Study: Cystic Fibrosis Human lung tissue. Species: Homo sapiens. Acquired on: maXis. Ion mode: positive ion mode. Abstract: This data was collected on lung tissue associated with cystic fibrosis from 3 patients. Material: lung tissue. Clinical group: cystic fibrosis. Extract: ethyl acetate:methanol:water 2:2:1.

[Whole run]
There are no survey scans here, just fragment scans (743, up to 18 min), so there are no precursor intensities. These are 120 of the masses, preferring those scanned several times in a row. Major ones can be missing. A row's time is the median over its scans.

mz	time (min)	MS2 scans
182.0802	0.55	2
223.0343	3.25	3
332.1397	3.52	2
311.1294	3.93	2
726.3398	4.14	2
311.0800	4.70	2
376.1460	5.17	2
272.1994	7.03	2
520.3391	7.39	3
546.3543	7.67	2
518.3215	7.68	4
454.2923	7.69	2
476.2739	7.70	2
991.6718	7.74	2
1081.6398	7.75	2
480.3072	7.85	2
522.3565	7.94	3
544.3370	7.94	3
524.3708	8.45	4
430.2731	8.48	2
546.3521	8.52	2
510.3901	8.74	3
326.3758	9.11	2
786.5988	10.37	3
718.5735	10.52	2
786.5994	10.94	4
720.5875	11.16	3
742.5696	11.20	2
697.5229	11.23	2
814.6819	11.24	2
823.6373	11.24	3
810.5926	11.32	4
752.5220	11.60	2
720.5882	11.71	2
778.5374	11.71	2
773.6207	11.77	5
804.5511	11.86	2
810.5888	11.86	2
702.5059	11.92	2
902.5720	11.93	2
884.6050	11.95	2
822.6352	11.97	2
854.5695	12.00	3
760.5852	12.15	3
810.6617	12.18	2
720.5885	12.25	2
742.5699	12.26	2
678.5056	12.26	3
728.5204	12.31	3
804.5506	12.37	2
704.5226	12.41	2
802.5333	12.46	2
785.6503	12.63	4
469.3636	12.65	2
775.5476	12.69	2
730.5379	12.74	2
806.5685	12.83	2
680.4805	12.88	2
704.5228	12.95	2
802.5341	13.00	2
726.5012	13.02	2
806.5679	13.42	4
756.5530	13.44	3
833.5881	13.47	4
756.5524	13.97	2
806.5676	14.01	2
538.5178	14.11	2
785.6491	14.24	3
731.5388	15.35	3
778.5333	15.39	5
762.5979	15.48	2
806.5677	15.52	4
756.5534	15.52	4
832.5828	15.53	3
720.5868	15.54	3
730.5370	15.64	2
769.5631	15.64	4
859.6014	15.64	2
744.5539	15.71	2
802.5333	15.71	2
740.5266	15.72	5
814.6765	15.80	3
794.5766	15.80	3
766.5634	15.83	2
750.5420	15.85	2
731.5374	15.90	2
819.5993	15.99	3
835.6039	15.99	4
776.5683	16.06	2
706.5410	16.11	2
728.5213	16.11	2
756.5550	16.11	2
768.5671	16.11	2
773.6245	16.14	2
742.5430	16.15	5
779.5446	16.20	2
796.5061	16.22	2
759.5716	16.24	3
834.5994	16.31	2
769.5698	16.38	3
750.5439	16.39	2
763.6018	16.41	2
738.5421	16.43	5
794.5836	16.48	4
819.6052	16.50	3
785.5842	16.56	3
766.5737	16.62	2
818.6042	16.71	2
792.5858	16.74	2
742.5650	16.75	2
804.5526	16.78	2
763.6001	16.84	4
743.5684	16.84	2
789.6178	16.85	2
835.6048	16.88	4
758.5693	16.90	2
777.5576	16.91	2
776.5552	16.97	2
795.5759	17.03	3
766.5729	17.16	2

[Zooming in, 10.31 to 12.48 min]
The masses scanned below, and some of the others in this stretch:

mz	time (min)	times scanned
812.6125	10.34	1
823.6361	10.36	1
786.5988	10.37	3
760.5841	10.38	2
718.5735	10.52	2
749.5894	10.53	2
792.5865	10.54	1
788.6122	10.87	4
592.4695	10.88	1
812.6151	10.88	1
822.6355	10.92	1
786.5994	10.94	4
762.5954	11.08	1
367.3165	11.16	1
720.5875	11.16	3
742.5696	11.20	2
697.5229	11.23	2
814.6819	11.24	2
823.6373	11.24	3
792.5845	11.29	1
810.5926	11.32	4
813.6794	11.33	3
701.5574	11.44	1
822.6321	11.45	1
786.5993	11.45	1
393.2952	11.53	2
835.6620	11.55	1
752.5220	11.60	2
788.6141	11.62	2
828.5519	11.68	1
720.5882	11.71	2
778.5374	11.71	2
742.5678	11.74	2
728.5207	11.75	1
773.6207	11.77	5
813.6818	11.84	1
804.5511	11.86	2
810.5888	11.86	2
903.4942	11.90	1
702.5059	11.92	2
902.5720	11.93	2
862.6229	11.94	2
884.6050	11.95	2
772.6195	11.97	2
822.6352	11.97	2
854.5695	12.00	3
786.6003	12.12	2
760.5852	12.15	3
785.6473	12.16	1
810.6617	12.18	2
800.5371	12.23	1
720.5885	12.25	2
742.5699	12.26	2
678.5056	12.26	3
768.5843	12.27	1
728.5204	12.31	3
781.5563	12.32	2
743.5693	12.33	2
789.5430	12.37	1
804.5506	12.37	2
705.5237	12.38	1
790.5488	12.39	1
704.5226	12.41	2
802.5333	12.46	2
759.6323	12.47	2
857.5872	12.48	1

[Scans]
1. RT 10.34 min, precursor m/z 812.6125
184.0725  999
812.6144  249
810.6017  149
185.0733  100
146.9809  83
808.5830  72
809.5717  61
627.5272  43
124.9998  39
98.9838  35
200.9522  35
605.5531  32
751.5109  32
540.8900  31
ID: Ion C46H87NO8P+, likely [M+H]+ of C46H86NO8P; structure open. Likely class: Glycerophospholipids.

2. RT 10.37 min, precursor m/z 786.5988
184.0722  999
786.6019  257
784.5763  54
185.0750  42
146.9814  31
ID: Ion formula C44H85NO8P+; adduct and structure open. Likely class: Glycerophospholipids.

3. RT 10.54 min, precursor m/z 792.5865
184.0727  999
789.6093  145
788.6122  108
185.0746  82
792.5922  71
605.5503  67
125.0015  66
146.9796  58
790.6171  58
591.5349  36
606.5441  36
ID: Ion C46H83NO7P+, likely [M+H]+ of C46H82NO7P; structure open. Likely class: Glycerophospholipids.
Peaks:
- 605.5503: C39H73O4+ (loss of C7H10NO3P)
- 792.5922: C46H83NO7P+ precursor

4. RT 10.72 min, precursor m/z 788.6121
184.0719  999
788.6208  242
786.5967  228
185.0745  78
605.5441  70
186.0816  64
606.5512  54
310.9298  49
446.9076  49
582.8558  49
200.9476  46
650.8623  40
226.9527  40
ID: Lipid: PC 36:1 (C44H86NO8P, [M+H]+).

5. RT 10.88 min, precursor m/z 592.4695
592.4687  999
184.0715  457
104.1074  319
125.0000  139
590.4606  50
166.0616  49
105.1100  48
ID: Ion formula C32H67NO6P+; adduct and structure open.

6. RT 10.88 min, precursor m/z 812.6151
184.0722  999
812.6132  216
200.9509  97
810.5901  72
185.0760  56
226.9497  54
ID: Level 3: PC 38:3 | C46H86NO8P | [M+H]+.

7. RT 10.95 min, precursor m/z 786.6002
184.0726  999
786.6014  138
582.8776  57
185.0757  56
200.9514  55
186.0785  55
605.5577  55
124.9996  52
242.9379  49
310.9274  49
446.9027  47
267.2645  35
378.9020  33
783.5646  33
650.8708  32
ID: [M+H]+ of PC 36:2, C44H84NO8P (rule-based lipid annotation). Only the total of carbons and double bonds is known.

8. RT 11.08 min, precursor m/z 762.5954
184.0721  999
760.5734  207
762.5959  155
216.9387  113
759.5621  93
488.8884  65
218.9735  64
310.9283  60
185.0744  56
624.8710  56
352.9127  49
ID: PC 34:0, C42H84NO8P, [M+H]+; phosphatidylcholine by its class-specific fragments.

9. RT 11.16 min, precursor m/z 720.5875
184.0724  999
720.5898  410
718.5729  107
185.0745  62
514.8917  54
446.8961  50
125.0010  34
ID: Lipid: PC O-32:0 (C40H82NO7P, [M+H]+).

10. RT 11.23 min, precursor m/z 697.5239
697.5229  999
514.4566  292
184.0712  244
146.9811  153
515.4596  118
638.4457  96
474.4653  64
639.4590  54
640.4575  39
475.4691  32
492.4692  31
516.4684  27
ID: Ion C37H75N2NaO6P+, likely [M+Na]+ of C37H75N2O6P; structure open.
Peaks:
- 514.4566: C32H61NNaO2+ (loss of C5H14NO4P)
- 697.5229: C37H75N2NaO6P+ precursor

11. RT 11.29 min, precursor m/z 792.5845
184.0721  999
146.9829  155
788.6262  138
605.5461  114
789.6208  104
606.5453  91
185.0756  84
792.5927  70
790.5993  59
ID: Tentatively the lipid PC O-38:6 (C46H82NO7P, [M+H]+). A better scan would help confirm this.
Peaks:
- 605.5461: C39H73O4+ (loss of C7H10NO3P)
- 606.5453: C38H72NO4+ (loss of C8H11O3P)
- 792.5927: C46H83NO7P+ precursor

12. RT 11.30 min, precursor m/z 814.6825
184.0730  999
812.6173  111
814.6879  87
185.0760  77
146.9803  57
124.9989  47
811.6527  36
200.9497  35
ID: Probably SM 42:2;O2, C47H93N2O6P, as [M+H]+. The selected precursor is its M+1 isotope peak.

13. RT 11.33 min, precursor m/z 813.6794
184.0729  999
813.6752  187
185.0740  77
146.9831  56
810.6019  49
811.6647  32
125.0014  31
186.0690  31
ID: Ion C47H94N2O6P+, likely [M+H]+ of C47H93N2O6P; structure open. Likely class: Sphingolipids.

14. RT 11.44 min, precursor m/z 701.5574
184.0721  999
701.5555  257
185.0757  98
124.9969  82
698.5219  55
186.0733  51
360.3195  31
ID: Level 3: SM 34:2;O2 | C39H77N2O6P | [M+H]+.

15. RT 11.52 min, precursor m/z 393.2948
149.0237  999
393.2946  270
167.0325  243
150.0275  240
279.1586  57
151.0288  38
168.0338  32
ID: Ion C22H42NaO4+, likely [M+Na]+ of C22H42O4; structure open.

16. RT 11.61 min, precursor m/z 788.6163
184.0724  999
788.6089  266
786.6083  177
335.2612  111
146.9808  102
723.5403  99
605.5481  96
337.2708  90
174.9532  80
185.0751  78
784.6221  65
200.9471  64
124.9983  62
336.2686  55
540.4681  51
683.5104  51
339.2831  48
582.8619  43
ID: Ion C44H87NO8P+, likely [M+H]+ of C44H86NO8P; structure open. Likely class: Glycerophospholipids.
Peaks:
- 335.2612: C24H33N+•
- 336.2686: C24H34N+
- 605.5481: C39H73O4+ (loss of C5H14NO4P)
- 788.6089: C44H87NO8P+ precursor

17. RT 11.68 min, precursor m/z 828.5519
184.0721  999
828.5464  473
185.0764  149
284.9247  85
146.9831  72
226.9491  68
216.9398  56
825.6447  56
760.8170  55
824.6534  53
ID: Probably PC 40:9, C48H78NO8P, as [M+H]+.

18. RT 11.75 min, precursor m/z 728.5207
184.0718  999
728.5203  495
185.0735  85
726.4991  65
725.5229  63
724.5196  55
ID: Level 3: PC 32:3 | C40H74NO8P | [M+H]+.

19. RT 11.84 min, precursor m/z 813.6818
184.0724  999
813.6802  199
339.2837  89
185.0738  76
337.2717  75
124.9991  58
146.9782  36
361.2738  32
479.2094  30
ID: [M+H]+ of SM 42:2;O2, C47H93N2O6P.
Peaks:
- 337.2717: C21H37O3+
- 813.6802: C47H94N2O6P+ precursor

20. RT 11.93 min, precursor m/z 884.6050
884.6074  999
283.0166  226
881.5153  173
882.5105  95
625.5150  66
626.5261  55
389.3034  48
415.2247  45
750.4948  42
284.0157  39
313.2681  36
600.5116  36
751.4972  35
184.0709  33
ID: Probably Hex2Cer 34:1;O2, C46H87NO13, as [M+Na]+. A better scan would help confirm this.
Peaks:
- 625.5150: C39H70NaO4+
- 626.5261: C39H71NaO4+•
- 751.4972: C40H72NaO11+ (loss of C6H15NO2)
- 884.6074: C46H87NNaO13+ precursor

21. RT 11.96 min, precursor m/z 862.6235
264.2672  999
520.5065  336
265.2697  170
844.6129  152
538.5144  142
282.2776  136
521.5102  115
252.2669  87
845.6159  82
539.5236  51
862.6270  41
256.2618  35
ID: Comes out with scan 20, and together they fit one molecule, C46H87NO13, as [M+Na]+ there and [M+H]+ here. C46H87NO13, seen as [M+H]+: Hex2Cer 18:1;O2/16:0.
Peaks:
- 252.2669: C17H34N+
- 256.2618: C16H34NO+
- 264.2672: C18H34N+
- 282.2776: C18H36NO+
- 520.5065: C34H66NO2+
- 844.6129: C46H86NO12+ (loss of H2O)
- 862.6270: C46H88NO13+ precursor

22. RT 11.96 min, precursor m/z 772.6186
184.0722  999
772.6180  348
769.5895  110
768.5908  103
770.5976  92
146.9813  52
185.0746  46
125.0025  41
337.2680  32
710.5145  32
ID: Probably PC O-36:2, C44H86NO7P, as [M+H]+. A better scan would help confirm this.

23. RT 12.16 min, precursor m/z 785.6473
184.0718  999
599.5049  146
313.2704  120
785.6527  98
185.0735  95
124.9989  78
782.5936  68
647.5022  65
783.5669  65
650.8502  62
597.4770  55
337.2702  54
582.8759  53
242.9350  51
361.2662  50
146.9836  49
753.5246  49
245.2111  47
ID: Tentative composition C45H90N2O6P+.

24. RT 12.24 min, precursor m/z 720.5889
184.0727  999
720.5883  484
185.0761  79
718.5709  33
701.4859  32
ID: Level 3: PC O-32:0 | C40H82NO7P | [M+H]+.

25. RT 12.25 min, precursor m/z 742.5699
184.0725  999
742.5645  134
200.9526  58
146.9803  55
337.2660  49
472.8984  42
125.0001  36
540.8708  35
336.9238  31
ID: Comes out with scan 24, and the two masses fit one molecule, C40H82NO7P, as [M+H]+ there and [M+Na]+ here. Without that clue: Tentative composition C42H81NO7P+. A better scan would help confirm this.

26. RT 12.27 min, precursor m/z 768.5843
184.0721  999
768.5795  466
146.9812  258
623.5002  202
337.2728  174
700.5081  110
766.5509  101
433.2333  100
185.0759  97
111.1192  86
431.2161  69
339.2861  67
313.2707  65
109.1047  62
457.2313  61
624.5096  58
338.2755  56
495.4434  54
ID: Tentative composition C44H83NO7P+. Likely class: Glycerophospholipids. A better scan would help confirm this.
Peaks:
- 337.2728: C21H37O3+
- 431.2161: C21H36O7P+
- 433.2333: C21H38O7P+
- 457.2313: C23H38O7P+
- 624.5096: C37H71NO4P+ (loss of C7H12O3)

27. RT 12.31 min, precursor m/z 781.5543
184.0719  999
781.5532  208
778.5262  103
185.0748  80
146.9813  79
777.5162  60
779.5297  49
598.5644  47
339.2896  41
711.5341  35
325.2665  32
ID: Probably PC 36:5, C44H78NO8P, as [M+H]+. The selected precursor is its M+1 isotope peak.

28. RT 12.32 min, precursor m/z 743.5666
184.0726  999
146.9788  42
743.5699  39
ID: Tentative composition C41H80N2O7P+. This ion alone may not settle the call.

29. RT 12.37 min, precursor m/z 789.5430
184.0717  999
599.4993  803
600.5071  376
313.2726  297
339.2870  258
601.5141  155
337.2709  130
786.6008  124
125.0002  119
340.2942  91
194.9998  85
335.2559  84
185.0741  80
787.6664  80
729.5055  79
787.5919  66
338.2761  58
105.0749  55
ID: Tentative composition C42H79NO10P+. The selected precursor is its M+1 isotope peak.

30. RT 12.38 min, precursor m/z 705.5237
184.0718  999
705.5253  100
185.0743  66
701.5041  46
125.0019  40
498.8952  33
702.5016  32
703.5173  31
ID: Probably PC 30:1, C38H74NO8P, as [M+H]+. The selected precursor is its M+1 isotope peak.

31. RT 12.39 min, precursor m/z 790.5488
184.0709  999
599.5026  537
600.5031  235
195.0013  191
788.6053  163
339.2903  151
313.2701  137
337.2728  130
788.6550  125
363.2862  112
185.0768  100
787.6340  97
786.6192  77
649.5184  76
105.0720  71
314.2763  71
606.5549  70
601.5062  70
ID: Tentative composition C42H79NO10P+. The selected precursor is its M+2 isotope peak.

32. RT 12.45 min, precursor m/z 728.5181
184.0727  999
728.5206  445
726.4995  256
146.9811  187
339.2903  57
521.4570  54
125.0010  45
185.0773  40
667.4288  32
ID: Ion C40H75NO8P+, likely [M+H]+ of C40H74NO8P; structure open. A better scan would help confirm this.
Peaks:
- 339.2903: C21H39O3+
- 521.4570: C33H61O4+
- 728.5206: C40H75NO8P+ precursor

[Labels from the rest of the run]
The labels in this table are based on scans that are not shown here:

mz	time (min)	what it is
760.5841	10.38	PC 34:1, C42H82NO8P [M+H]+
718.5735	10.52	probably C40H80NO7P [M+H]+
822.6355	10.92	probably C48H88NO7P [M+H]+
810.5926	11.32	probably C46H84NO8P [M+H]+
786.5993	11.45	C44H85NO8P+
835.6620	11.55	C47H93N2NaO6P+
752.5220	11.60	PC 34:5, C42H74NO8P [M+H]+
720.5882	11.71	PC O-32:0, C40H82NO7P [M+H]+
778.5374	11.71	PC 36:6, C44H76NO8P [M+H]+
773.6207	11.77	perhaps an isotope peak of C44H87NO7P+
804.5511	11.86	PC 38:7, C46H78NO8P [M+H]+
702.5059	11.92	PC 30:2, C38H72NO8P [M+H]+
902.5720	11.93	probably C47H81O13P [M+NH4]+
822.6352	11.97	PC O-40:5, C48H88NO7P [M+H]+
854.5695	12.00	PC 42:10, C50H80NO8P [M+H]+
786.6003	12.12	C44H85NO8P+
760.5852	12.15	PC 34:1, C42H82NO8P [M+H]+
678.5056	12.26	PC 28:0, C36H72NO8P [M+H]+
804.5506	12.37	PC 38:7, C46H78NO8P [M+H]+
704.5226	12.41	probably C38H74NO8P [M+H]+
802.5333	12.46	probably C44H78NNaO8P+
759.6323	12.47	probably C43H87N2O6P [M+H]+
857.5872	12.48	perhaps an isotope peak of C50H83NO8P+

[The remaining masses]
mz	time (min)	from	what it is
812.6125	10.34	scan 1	probably C46H86NO8P [M+H]+
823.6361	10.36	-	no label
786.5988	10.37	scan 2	C44H85NO8P+
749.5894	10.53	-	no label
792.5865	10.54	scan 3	probably C46H82NO7P [M+H]+
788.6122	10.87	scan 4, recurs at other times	PC 36:1, C44H86NO8P [M+H]+ (perhaps background, or a peak's tail)
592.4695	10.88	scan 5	probably C32H67NO6P+
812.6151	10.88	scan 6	PC 38:3, C46H86NO8P [M+H]+
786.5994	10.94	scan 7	PC 36:2, C44H84NO8P [M+H]+
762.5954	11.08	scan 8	PC 34:0, C42H84NO8P [M+H]+
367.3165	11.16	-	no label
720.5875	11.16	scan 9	PC O-32:0, C40H82NO7P [M+H]+
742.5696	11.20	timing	probably [M+Na]+ of the molecule that gives 720.5875 (PC O-32:0)
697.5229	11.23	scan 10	probably C37H75N2O6P [M+Na]+
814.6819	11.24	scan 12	perhaps an isotope peak of C47H94N2O6P+
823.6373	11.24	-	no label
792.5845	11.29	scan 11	tentatively PC O-38:6, C46H82NO7P [M+H]+
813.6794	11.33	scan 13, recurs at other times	probably C47H93N2O6P [M+H]+ (perhaps background, or a peak's tail)
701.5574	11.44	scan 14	SM 34:2;O2, C39H77N2O6P [M+H]+
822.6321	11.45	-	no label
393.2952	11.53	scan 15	probably C22H42O4 [M+Na]+
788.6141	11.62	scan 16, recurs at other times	probably C44H86NO8P [M+H]+ (perhaps background, or a peak's tail)
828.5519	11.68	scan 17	likely PC 40:9, C48H78NO8P [M+H]+
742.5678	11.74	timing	probably [M+Na]+ of the molecule that gives 720.5882 (PC O-32:0)
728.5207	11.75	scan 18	PC 32:3, C40H74NO8P [M+H]+
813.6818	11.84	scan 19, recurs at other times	SM 42:2;O2, C47H93N2O6P [M+H]+ (perhaps background, or a peak's tail)
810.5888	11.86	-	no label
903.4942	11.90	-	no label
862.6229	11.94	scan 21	putatively Hex2Cer 18:1;O2/16:0, C46H87NO13 [M+H]+
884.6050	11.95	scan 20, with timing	probably [M+Na]+ of the molecule that gives 862.6229 (putatively Hex2Cer 18:1;O2/16:0)
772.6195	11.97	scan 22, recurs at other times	likely PC O-36:2, C44H86NO7P [M+H]+ (perhaps background, or a peak's tail)
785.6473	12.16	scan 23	tentatively C45H90N2O6P+
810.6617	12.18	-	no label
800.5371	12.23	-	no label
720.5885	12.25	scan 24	PC O-32:0, C40H82NO7P [M+H]+
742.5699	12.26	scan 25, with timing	tentatively C42H81NO7P+, though it may just be [M+Na]+ of the molecule that gives 720.5885 (PC O-32:0)
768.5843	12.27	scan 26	tentatively C44H83NO7P+
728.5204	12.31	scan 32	probably C40H74NO8P [M+H]+
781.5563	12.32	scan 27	perhaps an isotope peak of C44H79NO8P+
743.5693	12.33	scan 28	tentatively C41H80N2O7P+
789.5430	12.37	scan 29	perhaps an isotope peak of C42H79NO10P+
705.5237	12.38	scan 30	perhaps an isotope peak of C38H75NO8P+
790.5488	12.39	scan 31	perhaps an isotope peak of C42H79NO10P+

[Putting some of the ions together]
- At 11.16 min, 2 masses probably come from one molecule, PC O-32:0 (C40H82NO7P): 720.5875 [M+H]+ and 742.5696 [M+Na]+.
- At 11.71 min, 2 masses probably come from one molecule, PC O-32:0 (C40H82NO7P): 720.5882 [M+H]+ and 742.5678 [M+Na]+.
- At 11.94 min, 2 masses probably come from one molecule, putatively Hex2Cer 18:1;O2/16:0 (C46H87NO13): 862.6229 [M+H]+ and 884.6050 [M+Na]+.